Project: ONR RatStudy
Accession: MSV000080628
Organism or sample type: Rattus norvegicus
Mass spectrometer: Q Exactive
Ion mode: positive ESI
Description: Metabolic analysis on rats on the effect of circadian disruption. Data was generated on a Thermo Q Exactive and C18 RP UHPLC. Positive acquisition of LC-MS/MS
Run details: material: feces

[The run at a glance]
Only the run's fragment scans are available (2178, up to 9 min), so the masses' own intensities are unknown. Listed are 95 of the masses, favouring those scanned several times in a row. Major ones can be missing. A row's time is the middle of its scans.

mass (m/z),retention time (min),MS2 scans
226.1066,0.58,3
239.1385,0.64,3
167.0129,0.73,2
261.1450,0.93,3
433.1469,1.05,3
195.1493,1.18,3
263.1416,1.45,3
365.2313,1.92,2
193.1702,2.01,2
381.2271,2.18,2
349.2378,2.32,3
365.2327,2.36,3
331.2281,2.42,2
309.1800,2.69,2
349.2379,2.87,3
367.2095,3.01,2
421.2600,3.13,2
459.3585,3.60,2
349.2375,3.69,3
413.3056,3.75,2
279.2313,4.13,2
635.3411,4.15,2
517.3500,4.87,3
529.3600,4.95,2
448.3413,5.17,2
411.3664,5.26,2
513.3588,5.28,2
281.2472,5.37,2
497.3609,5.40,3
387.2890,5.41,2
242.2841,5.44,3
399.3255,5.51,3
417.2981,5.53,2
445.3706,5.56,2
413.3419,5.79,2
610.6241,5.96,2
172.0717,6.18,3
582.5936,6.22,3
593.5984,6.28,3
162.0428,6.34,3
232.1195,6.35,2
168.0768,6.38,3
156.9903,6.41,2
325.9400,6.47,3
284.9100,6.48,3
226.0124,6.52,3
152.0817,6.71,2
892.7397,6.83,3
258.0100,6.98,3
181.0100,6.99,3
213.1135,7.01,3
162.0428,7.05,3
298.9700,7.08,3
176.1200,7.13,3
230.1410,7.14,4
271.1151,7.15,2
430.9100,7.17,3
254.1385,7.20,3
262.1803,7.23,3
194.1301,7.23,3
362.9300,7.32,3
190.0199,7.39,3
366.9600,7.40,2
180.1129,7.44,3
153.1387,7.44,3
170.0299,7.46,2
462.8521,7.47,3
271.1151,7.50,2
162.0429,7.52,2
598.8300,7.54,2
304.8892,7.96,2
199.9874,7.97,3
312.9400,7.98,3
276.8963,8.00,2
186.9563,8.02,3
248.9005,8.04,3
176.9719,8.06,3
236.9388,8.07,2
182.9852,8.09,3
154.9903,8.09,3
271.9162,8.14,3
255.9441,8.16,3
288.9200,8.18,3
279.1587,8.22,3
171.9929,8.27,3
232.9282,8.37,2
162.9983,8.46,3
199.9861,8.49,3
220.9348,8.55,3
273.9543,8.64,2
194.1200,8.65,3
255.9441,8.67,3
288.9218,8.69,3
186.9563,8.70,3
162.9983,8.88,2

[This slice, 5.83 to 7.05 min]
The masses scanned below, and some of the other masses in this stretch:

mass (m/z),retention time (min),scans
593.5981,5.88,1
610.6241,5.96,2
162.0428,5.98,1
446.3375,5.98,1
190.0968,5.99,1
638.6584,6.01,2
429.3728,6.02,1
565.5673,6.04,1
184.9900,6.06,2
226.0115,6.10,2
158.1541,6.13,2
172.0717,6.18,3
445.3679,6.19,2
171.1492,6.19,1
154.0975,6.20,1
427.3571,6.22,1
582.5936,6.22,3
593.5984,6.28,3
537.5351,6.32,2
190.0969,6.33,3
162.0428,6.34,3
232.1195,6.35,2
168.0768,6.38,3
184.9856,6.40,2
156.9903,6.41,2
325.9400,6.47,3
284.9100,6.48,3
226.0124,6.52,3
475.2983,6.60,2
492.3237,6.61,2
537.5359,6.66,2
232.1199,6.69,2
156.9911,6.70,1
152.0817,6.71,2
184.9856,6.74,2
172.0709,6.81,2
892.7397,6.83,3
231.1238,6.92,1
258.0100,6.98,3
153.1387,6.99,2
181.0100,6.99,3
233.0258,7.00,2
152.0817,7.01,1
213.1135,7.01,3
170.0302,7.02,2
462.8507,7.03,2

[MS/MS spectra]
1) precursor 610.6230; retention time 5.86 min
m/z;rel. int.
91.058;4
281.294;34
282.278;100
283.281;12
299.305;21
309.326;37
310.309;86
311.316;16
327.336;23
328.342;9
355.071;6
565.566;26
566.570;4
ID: Candidate ion formulas, none certain: C38H80N3O2+, score 0.17. Precursor loses C2H7N to 565.566.

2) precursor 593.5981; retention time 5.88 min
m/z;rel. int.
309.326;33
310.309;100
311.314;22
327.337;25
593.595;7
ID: [M+H]+ of C38H76N2O2; probably CCCCCCCCCCCCCCCCCC(=O)NCCNC(=O)CCCCCCCCCCCCCCCCC or a near isomer. (p = 0.75). Class: Fatty Acyls.
Peak formulas, by exact mass: m/z 593.595 C38H77N2O2+ precursor; m/z 327.337 C20H43N2O+; m/z 310.309 C20H40NO+; m/z 309.326 C20H41N2+

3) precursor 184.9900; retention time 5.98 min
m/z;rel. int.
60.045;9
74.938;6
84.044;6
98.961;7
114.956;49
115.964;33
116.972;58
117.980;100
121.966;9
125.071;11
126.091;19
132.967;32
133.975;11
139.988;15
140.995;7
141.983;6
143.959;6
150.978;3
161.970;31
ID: Reads as inorganic or metal-containing ion. (p = 0.80)

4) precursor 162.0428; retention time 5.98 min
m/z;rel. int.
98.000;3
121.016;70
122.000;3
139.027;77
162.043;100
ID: Likely calcium adduct ion: CaC2H10N4O2+. (p = 0.67)

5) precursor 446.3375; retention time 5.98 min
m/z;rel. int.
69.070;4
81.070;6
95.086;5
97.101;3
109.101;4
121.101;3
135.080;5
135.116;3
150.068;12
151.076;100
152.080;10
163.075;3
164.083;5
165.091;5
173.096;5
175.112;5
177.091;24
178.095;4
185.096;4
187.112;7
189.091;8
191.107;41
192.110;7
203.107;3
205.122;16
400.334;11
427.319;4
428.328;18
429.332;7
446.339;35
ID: Level 4: C26H43N3O3 | [M+H]+.
Peak formulas, by exact mass: m/z 446.339 C26H44N3O3+ precursor; m/z 428.328 C26H42N3O2+ (H2O lost); m/z 400.334 C25H42N3O+ (CH2O2 lost); m/z 205.122 C13H17O2+; m/z 191.107 C12H15O2+; m/z 189.091 C12H13O2+; m/z 187.112 C13H15O+; m/z 185.096 C13H13O+; m/z 177.091 C11H13O2+; m/z 175.112 C12H15O+; m/z 173.096 C12H13O+; m/z 165.091 C10H13O2+; m/z 151.076 C9H11O2+; m/z 150.068 C9H10O2+•; m/z 135.080 C9H11O+; m/z 95.086 C7H11+; m/z 81.070 C6H9+; m/z 69.070 C5H9+

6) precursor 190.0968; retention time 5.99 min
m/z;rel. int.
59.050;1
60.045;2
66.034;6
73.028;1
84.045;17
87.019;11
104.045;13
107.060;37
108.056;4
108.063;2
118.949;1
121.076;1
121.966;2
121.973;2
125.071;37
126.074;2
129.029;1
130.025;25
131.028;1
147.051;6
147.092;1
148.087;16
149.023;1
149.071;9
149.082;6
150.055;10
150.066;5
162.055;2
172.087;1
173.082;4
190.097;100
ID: C10H12N3O+; most likely C10H11N3O as [M+H]+. No structure assigned. This scan alone may not settle the call. (p = 0.80).
Candidates for C10H11N3O [M+H]+, with the chance of each: Cc1cc(C)n2c(=O)cc(C)nc2n1 (in silico): 16%; something else: 84%
Peak formulas, by exact mass: m/z 190.097 C10H12N3O+ precursor; m/z 150.066 C7H8N3O+ (C3H4 lost); m/z 149.071 C8H9N2O+ (C2H3N lost); m/z 148.087 C8H10N3+ (C2H2O lost); m/z 125.071 C6H9N2O+ (C4H3N lost); m/z 108.056 C5H6N3+ (C5H6O lost); m/z 107.060 C6H7N2+ (C4H5NO lost); m/z 84.045 C4H6NO+; m/z 66.034 C4H4N+; m/z 60.045 C2H6NO+

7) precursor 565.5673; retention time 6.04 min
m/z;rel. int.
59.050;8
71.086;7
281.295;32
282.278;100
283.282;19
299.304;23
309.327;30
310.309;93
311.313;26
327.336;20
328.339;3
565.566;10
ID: [M+H]+ of C36H72N2O2; probably N-[2-(hexadecanoylamino)ethyl]octadecanamide, CCCCCCCCCCCCCCCCCC(=O)NCCNC(=O)CCCCCCCCCCCCCCC or a near isomer. (p = 0.73). Class: Fatty Acyls.
Peak formulas, by exact mass: m/z 565.566 C36H73N2O2+ precursor; m/z 327.336 C20H43N2O+; m/z 310.309 C20H40NO+; m/z 309.327 C20H41N2+; m/z 299.304 C18H39N2O+; m/z 282.278 C18H36NO+; m/z 281.295 C18H37N2+; m/z 71.086 C5H11+; m/z 59.050 C3H7O+

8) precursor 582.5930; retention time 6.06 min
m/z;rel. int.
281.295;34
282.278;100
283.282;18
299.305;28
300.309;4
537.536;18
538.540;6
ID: [M+NH4]+ of C36H72N2O2; probably N-[2-(hexadecanoylamino)ethyl]octadecanamide, CCCCCCCCCCCCCCCCCC(=O)NCCNC(=O)CCCCCCCCCCCCCCC or a near isomer. (p = 0.72).
Peak formulas, by exact mass: m/z 537.536 C34H69N2O2+ (C2H7N lost); m/z 299.305 C18H39N2O+; m/z 282.278 C18H36NO+; m/z 281.295 C18H37N2+

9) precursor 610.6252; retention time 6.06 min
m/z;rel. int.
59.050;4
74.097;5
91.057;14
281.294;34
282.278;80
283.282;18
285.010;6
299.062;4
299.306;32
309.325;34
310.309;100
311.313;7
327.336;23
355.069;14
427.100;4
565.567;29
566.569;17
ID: Elutes with scan 2, and together they fit one molecule, C38H76N2O2, as [M+H]+ there and [M+NH4]+ here. That would make the ion C38H80N3O2+.
Peak formulas, by exact mass: m/z 565.567 C36H73N2O2+ (C2H7N lost); m/z 327.336 C20H43N2O+; m/z 310.309 C20H40NO+; m/z 309.325 C20H41N2+; m/z 299.306 C18H39N2O+; m/z 282.278 C18H36NO+; m/z 281.294 C18H37N2+; m/z 74.097 C4H12N+; m/z 59.050 C3H7O+

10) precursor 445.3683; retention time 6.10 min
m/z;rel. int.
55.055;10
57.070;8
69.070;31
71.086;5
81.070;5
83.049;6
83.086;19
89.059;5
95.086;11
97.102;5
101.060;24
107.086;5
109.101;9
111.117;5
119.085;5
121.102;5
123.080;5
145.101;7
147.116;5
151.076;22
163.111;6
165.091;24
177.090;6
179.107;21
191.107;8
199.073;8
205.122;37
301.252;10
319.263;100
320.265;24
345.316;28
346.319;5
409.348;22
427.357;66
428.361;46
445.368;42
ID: C29H49O3+; most likely C29H48O3 as [M+H]+. No structure assigned. (p = 0.74).
Peak formulas, by exact mass: m/z 445.368 C29H49O3+ precursor; m/z 427.357 C29H47O2+ (H2O lost); m/z 409.348 C29H45O+ (2 H2O lost); m/z 345.316 C24H41O+; m/z 319.263 C21H35O2+; m/z 301.252 C21H33O+; m/z 205.122 C13H17O2+; m/z 191.107 C12H15O2+; m/z 179.107 C11H15O2+; m/z 177.090 C11H13O2+; m/z 165.091 C10H13O2+; m/z 163.111 C11H15O+; m/z 151.076 C9H11O2+; m/z 147.116 C11H15+; m/z 145.101 C11H13+; m/z 123.080 C8H11O+; m/z 119.085 C9H11+; m/z 111.117 C8H15+; m/z 109.101 C8H13+; m/z 107.086 C8H11+; m/z 101.060 C5H9O2+; m/z 97.102 C7H13+; m/z 95.086 C7H11+; m/z 83.086 C6H11+; m/z 83.049 C5H7O+; m/z 81.070 C6H9+; m/z 71.086 C5H11+; m/z 69.070 C5H9+; m/z 57.070 C4H9+; m/z 55.055 C4H7+

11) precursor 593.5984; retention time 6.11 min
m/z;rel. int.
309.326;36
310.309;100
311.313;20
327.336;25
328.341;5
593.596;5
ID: [M+H]+ of C38H76N2O2; probably CCCCCCCCCCCCCCCCCC(=O)NCCNC(=O)CCCCCCCCCCCCCCCCC or a near isomer. (p = 0.75). Class: Fatty Acyls.
Peak formulas, by exact mass: m/z 593.596 C38H77N2O2+ precursor; m/z 327.336 C20H43N2O+; m/z 310.309 C20H40NO+; m/z 309.326 C20H41N2+

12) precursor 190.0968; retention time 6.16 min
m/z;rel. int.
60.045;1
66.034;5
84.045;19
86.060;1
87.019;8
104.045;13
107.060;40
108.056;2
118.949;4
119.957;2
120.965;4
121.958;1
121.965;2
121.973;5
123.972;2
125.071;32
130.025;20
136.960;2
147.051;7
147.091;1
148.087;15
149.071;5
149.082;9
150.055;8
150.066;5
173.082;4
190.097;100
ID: C10H12N3O+; most likely C10H11N3O as [M+H]+. No structure assigned. This scan alone may not settle the call. (p = 0.84).
Candidates for C10H11N3O [M+H]+, with the chance of each: Cc1cc(C)n2c(=O)cc(C)nc2n1 (in silico): 18%; something else: 82%
Peak formulas, by exact mass: m/z 190.097 C10H12N3O+ precursor; m/z 150.066 C7H8N3O+ (C3H4 lost); m/z 149.071 C8H9N2O+ (C2H3N lost); m/z 148.087 C8H10N3+ (C2H2O lost); m/z 125.071 C6H9N2O+ (C4H3N lost); m/z 108.056 C5H6N3+ (C5H6O lost); m/z 107.060 C6H7N2+ (C4H5NO lost); m/z 84.045 C4H6NO+; m/z 66.034 C4H4N+

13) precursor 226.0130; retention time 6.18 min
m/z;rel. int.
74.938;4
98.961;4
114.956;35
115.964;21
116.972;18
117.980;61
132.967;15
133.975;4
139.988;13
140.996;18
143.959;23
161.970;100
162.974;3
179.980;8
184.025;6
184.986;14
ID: Reads as inorganic or metal-containing ion. (p = 0.80)

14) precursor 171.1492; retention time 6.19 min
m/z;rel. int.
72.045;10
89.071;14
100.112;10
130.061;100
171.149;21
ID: C9H19N2O+; most likely C9H18N2O as [M+H]+. No structure assigned. Some main peaks are unassigned, so the spectrum may be mixed.

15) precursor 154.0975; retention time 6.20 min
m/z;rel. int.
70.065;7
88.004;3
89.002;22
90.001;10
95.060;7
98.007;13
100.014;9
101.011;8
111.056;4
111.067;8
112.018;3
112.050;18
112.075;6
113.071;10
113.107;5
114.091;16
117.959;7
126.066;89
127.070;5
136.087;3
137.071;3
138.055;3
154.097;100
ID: Ion formula C7H12N3O+; adduct and structure open. (p = 1.00).
Peak formulas, by exact mass: m/z 154.097 C7H12N3O+ precursor; m/z 126.066 C5H8N3O+ (C2H4 lost); m/z 114.091 C6H12NO+ (CN2 lost); m/z 113.071 C5H9N2O+ (C2H3N lost); m/z 112.075 C6H10NO+ (CH2N2 lost); m/z 112.050 C4H6N3O+ (C3H6 lost); m/z 111.056 C5H7N2O+ (C2H5N lost); m/z 95.060 C5H7N2+ (C2H5NO lost); m/z 70.065 C4H8N+ (C3H4N2O lost)

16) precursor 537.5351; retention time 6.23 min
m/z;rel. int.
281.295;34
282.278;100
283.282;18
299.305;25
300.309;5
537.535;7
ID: Tentatively N-[2-(hexadecanoylamino)ethyl]hexadecanamide, CCCCCCCCCCCCCCCC(=O)NCCNC(=O)CCCCCCCCCCCCCCC or a related isomer (C34H68N2O2, [M+H]+). (p = 0.68). Class: Fatty Acyls.
Peak formulas, by exact mass: m/z 537.535 C34H69N2O2+ precursor; m/z 299.305 C18H39N2O+; m/z 282.278 C18H36NO+; m/z 281.295 C18H37N2+

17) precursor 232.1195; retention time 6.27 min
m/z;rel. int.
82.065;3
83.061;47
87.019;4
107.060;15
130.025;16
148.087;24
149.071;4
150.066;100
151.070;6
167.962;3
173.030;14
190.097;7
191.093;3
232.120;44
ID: C11H14N5O+; most likely C11H13N5O as [M+H]+. No structure assigned. (p = 0.84).
Peak formulas, by exact mass: m/z 232.120 C11H14N5O+ precursor; m/z 190.097 C10H12N3O+ (CH2N2 lost); m/z 150.066 C7H8N3O+ (C4H6N2 lost); m/z 149.071 C8H9N2O+ (C3H5N3 lost); m/z 148.087 C8H10N3+ (C3H4N2O lost); m/z 107.060 C6H7N2+; m/z 83.061 C4H7N2+

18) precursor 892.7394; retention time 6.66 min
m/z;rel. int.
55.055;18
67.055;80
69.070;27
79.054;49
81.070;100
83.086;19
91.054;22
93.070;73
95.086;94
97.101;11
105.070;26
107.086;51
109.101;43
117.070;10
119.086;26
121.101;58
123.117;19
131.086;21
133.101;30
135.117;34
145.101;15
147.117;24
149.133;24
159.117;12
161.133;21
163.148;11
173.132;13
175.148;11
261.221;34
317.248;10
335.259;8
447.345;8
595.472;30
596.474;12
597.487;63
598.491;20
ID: Lipid: TG 54:8 (C57H94O6, [M+NH4]+). Only the total of carbons and double bonds is known.
Peak formulas, by exact mass: m/z 597.487 C39H65O4+; m/z 595.472 C39H63O4+; m/z 447.345 C28H47O4+; m/z 335.259 C21H35O3+; m/z 317.248 C21H33O2+; m/z 261.221 C18H29O+; m/z 175.148 C13H19+; m/z 173.132 C13H17+; m/z 163.148 C12H19+; m/z 161.133 C12H17+; m/z 159.117 C12H15+; m/z 149.133 C11H17+; m/z 147.117 C11H15+; m/z 145.101 C11H13+; m/z 135.117 C10H15+; m/z 133.101 C10H13+; m/z 131.086 C10H11+; m/z 123.117 C9H15+; m/z 119.086 C9H11+; m/z 117.070 C9H9+; m/z 109.101 C8H13+; m/z 107.086 C8H11+; m/z 105.070 C8H9+; m/z 97.101 C7H13+; m/z 95.086 C7H11+; m/z 93.070 C7H9+; m/z 91.054 C7H7+; m/z 83.086 C6H11+; m/z 81.070 C6H9+; m/z 79.054 C6H7+; m/z 69.070 C5H9+; m/z 67.055 C5H7+; m/z 55.055 C4H7+

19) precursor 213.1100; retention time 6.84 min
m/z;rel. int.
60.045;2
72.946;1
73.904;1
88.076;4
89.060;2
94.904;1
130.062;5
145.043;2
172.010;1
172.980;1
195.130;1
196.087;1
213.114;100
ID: Low-mass fragments fit 89.060 C4H9O2+, 88.076 C4H10NO+, 60.045 C2H6NO+.

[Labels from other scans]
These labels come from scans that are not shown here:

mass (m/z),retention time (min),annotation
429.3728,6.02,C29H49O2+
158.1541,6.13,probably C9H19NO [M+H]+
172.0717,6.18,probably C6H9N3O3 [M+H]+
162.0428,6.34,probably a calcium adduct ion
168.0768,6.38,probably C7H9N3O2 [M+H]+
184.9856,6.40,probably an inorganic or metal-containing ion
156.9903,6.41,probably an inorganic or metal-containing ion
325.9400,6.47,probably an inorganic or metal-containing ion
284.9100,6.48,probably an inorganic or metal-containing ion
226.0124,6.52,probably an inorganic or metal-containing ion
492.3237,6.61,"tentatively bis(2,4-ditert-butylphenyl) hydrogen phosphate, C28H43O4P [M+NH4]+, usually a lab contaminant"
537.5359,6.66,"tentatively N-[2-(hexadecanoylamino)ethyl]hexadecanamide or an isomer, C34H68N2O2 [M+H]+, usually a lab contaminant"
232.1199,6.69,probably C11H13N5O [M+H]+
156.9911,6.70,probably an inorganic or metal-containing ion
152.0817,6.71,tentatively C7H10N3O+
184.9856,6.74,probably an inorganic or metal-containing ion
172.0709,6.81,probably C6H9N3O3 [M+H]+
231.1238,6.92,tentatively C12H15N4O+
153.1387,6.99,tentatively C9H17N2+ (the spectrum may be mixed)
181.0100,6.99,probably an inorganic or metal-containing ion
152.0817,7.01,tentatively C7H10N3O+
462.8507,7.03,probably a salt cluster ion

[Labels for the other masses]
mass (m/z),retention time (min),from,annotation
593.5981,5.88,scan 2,"likely CCCCCCCCCCCCCCCCCC(=O)NCCNC(=O)CCCCCCCCCCCCCCCCC or an isomer, C38H76N2O2 [M+H]+, usually a lab contaminant"
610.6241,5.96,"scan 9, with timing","probably [M+NH4]+ of the molecule that gives 593.5981 (C38H76N2O2), usually a lab contaminant"
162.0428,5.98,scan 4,probably a calcium adduct ion
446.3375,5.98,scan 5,probably C26H43N3O3 [M+H]+
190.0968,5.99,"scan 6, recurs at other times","probably C10H11N3O [M+H]+ (perhaps background, or a peak's tail)"
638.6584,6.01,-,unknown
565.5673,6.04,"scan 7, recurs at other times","likely N-[2-(hexadecanoylamino)ethyl]octadecanamide or an isomer, C36H72N2O2 [M+H]+, usually a lab contaminant (perhaps background, or a peak's tail)"
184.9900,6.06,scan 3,probably an inorganic or metal-containing ion
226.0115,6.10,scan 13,probably an inorganic or metal-containing ion
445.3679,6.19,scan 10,probably C29H48O3 [M+H]+
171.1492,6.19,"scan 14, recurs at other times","probably C9H18N2O [M+H]+ (the spectrum may be mixed) (perhaps background, or a peak's tail)"
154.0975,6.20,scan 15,C7H12N3O+
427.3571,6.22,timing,probably [M+H-H2O]+ of the molecule that gives 445.3679 (C29H48O3)
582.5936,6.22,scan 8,"likely N-[2-(hexadecanoylamino)ethyl]octadecanamide or an isomer, C36H72N2O2 [M+NH4]+, usually a lab contaminant"
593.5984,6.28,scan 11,"likely CCCCCCCCCCCCCCCCCC(=O)NCCNC(=O)CCCCCCCCCCCCCCCCC or an isomer, C38H76N2O2 [M+H]+, usually a lab contaminant"
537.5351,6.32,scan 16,"tentatively N-[2-(hexadecanoylamino)ethyl]hexadecanamide or an isomer, C34H68N2O2 [M+H]+, usually a lab contaminant"
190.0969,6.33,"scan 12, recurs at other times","probably C10H11N3O [M+H]+ (perhaps background, or a peak's tail)"
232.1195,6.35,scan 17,probably C11H13N5O [M+H]+
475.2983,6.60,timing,"probably [M+H]+ of the molecule that gives 492.3237 (C28H43O4P), usually a lab contaminant"
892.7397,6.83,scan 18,"TG 54:8, C57H94O6 [M+NH4]+"
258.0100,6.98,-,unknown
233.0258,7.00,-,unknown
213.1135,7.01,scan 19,unknown
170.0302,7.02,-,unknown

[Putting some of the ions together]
- At 5.88 min, 2 masses probably come from one molecule, likely CCCCCCCCCCCCCCCCCC(=O)NCCNC(=O)CCCCCCCCCCCCCCCCC or an isomer (C38H76N2O2), usually a lab contaminant: 593.5981 [M+H]+ and 610.6241 [M+NH4]+.
- At 6.19 min, 2 masses probably come from one molecule, C29H48O3: 445.3679 [M+H]+ and 427.3571 [M+H-H2O]+.
- At 6.61 min, 2 masses probably come from one molecule, tentatively bis(2,4-ditert-butylphenyl) hydrogen phosphate (C28H43O4P), usually a lab contaminant: 492.3237 [M+NH4]+ and 475.2983 [M+H]+.